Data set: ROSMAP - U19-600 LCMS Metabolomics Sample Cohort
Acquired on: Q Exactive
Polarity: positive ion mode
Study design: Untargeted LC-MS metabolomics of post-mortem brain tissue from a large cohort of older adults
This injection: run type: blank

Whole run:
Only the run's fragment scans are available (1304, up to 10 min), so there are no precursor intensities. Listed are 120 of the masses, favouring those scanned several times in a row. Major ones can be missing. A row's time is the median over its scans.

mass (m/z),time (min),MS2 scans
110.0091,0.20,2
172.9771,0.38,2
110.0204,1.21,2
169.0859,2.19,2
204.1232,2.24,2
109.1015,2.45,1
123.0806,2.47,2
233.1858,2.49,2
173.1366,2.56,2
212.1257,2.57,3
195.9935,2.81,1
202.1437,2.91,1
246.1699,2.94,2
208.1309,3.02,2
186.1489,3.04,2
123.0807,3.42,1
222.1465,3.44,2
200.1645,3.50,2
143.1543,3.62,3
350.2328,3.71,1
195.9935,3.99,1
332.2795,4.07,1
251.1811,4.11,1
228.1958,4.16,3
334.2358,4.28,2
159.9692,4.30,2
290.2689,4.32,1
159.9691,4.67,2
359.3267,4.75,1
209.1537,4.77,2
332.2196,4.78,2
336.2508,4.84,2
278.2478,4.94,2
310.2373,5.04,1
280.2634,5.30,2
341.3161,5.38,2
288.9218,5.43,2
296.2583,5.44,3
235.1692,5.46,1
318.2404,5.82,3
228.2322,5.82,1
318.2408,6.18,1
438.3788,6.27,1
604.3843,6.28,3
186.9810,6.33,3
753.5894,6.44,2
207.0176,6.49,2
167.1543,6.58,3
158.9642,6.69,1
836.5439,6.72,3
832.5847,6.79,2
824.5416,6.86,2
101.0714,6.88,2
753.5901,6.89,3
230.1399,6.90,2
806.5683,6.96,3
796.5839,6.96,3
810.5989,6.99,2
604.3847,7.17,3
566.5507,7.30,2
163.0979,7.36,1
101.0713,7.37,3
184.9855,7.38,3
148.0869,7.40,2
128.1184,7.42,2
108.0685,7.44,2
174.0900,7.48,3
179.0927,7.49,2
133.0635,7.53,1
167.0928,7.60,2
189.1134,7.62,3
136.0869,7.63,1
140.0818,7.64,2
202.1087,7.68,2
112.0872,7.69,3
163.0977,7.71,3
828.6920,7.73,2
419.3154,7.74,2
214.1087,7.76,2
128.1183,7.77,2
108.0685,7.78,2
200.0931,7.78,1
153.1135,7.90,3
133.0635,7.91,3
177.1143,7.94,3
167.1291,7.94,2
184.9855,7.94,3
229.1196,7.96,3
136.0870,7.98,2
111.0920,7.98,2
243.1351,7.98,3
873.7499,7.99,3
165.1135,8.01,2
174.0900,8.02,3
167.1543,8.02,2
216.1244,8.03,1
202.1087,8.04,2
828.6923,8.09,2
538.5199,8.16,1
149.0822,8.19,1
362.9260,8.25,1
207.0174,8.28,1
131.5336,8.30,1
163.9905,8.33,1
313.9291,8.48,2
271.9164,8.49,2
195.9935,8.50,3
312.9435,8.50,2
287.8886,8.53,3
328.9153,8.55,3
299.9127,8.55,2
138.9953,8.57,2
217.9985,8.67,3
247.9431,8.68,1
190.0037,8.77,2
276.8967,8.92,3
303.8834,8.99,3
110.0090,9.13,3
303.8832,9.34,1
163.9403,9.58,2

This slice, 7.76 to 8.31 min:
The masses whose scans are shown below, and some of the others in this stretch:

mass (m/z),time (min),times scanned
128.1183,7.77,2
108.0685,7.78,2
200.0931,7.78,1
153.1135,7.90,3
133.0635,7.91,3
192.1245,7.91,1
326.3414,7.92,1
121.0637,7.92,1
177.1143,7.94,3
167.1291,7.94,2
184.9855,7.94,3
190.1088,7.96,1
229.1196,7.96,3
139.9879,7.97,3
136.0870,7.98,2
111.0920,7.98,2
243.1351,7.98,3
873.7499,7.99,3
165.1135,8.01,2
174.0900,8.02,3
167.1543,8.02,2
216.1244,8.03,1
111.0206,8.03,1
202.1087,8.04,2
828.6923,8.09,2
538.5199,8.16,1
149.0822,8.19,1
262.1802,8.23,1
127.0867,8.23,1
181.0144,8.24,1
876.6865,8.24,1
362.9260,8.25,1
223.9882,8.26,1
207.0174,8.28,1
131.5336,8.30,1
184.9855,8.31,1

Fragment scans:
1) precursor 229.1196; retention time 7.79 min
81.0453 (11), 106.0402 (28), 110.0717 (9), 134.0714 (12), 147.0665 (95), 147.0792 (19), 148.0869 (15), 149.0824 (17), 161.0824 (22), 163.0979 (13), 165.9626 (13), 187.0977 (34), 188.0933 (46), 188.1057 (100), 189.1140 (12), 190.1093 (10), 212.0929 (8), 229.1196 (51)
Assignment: Best ion formula, uncertain: C11H13N6+. This spectrum alone may not be enough to confirm it.
Peak formulas, by exact mass: 81.0453 C4H5N2+; 106.0402 C5H4N3+; 110.0717 C5H8N3+; 134.0714 C7H8N3+ loss of C4H5N3; 147.0665 C7H7N4+ loss of C4H6N2; 147.0792 C8H9N3+•; 148.0869 C8H10N3+ loss of C3H3N3; 149.0824 C7H9N4+ loss of C4H4N2; 161.0824 C8H9N4+ loss of C3H4N2; 163.0979 C8H11N4+ loss of C3H2N2; 187.0977 C10H11N4+ loss of CH2N2; 188.0933 C9H10N5+ loss of C2H3N; 188.1057 C10H12N4+•; 189.1140 C10H13N4+ loss of CN2; 212.0929 C11H10N5+ loss of NH3; 229.1196 C11H13N6+ precursor

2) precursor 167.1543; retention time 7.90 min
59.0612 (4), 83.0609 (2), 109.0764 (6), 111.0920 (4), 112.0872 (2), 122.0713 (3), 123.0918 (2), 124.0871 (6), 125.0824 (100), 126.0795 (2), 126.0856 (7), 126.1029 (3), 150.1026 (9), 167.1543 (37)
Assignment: Best ion formula, uncertain: C10H19N2+. A better scan would help confirm this. Some main peaks are unassigned, so the spectrum may be mixed.

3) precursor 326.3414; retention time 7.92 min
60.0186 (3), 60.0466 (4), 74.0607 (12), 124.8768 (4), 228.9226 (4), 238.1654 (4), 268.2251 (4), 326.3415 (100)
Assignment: The ion is C21H44NO+. A better scan would help confirm this.

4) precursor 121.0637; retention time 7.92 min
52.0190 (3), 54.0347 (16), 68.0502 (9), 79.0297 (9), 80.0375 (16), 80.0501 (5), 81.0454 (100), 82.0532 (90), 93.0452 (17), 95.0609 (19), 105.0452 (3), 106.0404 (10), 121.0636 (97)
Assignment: Fragments with one fitting formula: 106.0404 C5H4N3+, 93.0452 C5H5N2+, 81.0454 C4H5N2+, 80.0501 C5H6N+, 79.0297 C4H3N2+, 68.0502 C4H6N+, 54.0347 C3H4N+.

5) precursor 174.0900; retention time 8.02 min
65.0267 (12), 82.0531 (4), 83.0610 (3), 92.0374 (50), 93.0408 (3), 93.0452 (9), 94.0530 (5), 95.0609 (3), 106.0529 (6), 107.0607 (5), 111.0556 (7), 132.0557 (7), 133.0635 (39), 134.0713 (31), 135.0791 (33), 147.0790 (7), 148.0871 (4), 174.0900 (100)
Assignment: Precursor loses HCN to 147.0790. Fragments with one fitting formula: 134.0713 C7H8N3+, 132.0557 C7H6N3+, 107.0607 C6H7N2+, 95.0609 C5H7N2+.

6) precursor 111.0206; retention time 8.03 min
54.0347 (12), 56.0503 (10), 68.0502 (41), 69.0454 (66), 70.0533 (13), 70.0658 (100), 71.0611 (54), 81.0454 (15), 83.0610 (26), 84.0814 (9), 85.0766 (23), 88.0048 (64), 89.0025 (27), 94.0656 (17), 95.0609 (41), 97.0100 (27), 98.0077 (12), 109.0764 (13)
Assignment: No confident match or formula.

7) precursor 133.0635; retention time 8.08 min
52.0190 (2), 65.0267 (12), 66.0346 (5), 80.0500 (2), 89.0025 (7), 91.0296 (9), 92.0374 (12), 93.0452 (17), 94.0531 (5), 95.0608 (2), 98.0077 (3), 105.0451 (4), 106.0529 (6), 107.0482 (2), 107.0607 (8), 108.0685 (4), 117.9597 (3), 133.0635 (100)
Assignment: Precursor loses HCN to 106.0529. Fragments with one fitting formula: 105.0451 C6H5N2+, 93.0452 C5H5N2+, 91.0296 C5H3N2+, 80.0500 C5H6N+, 66.0346 C4H4N+.

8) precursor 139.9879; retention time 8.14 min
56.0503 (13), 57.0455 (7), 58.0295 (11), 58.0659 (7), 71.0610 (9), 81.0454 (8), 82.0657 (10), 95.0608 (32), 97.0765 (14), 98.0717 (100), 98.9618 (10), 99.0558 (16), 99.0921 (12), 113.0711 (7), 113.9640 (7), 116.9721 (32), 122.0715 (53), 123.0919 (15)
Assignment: Reads as inorganic or metal-containing ion. A better scan would help confirm this.

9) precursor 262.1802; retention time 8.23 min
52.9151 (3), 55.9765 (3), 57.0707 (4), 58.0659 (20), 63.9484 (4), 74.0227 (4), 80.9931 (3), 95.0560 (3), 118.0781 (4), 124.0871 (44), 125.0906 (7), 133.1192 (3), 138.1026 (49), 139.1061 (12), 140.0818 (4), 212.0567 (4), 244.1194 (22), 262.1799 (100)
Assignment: The ion is C16H24NO2+. A better scan would help confirm this.

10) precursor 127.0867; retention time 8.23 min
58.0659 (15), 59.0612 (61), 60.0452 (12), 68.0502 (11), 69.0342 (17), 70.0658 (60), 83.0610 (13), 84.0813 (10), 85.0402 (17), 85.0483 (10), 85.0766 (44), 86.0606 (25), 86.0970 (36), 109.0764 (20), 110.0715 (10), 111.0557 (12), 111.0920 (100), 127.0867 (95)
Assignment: The ion is C6H11N2O+.
Peak formulas, by exact mass: 58.0659 C3H8N+ loss of C3H3NO; 59.0612 C2H7N2+ loss of C4H4O; 60.0452 C2H6NO+ loss of C4H5N; 68.0502 C4H6N+ loss of C2H5NO; 69.0342 C4H5O+ loss of C2H6N2; 70.0658 C4H8N+ loss of C2H3NO; 83.0610 C4H7N2+ loss of C2H4O; 84.0813 C5H10N+ loss of HNCO; 85.0402 C3H5N2O+ loss of C3H6; 85.0766 C4H9N2+ loss of C2H2O; 86.0606 C4H8NO+ loss of C2H3N; 109.0764 C6H9N2+ loss of H2O; 111.0557 C5H7N2O+ loss of CH4; 127.0867 C6H11N2O+ precursor

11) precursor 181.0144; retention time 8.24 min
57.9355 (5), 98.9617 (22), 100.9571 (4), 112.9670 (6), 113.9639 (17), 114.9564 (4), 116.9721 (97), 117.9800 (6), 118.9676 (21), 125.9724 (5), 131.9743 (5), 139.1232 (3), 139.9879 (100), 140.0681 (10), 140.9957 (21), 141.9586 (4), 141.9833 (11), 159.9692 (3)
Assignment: Reads as inorganic or metal-containing ion.

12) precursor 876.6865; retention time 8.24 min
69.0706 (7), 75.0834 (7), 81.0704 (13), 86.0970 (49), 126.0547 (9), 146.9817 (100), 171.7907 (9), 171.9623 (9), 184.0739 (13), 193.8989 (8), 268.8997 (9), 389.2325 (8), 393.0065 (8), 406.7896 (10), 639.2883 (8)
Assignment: Fragments with one fitting formula: 86.0970 C5H12N+, 81.0704 C6H9+, 69.0706 C5H9+.

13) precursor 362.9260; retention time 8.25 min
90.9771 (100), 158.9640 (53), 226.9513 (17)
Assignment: Reads as salt cluster ion.

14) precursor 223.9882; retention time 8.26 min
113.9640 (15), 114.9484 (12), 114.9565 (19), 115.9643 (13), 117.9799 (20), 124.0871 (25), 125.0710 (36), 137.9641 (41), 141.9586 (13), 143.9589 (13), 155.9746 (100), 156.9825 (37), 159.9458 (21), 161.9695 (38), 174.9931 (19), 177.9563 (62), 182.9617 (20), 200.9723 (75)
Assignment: Reads as inorganic or metal-containing ion.

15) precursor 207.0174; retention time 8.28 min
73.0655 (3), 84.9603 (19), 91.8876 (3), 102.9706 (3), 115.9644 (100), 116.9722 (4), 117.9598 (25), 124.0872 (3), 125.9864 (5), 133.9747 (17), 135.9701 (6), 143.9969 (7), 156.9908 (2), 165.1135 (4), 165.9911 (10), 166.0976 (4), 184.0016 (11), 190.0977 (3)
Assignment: Reads as inorganic or metal-containing ion.

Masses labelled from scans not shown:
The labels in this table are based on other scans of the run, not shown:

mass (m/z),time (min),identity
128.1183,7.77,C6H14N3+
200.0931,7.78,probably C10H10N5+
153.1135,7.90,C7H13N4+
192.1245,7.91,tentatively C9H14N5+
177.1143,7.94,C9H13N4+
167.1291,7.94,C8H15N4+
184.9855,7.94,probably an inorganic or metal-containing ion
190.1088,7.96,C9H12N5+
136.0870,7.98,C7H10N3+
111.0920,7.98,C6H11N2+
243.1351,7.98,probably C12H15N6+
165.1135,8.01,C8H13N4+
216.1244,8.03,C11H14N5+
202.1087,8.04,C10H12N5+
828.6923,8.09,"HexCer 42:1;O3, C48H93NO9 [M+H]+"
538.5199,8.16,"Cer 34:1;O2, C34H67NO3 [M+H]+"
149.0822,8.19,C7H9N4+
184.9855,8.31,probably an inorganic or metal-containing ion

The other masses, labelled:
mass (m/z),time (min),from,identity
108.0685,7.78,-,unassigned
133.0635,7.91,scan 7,unassigned
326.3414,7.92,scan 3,probably C21H44NO+
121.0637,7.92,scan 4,unassigned
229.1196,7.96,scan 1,tentatively C11H13N6+
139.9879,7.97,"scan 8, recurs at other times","probably an inorganic or metal-containing ion (perhaps background, or a peak's tail)"
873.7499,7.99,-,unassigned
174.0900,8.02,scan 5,unassigned
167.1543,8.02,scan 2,tentatively C10H19N2+ (the spectrum may be mixed)
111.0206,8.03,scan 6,unassigned
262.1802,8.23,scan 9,probably C16H24NO2+
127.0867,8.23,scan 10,C6H11N2O+
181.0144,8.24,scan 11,probably an inorganic or metal-containing ion
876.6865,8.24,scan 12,unassigned
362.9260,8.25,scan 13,probably a salt cluster ion
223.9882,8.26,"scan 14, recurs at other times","probably an inorganic or metal-containing ion (perhaps background, or a peak's tail)"
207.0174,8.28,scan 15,probably an inorganic or metal-containing ion
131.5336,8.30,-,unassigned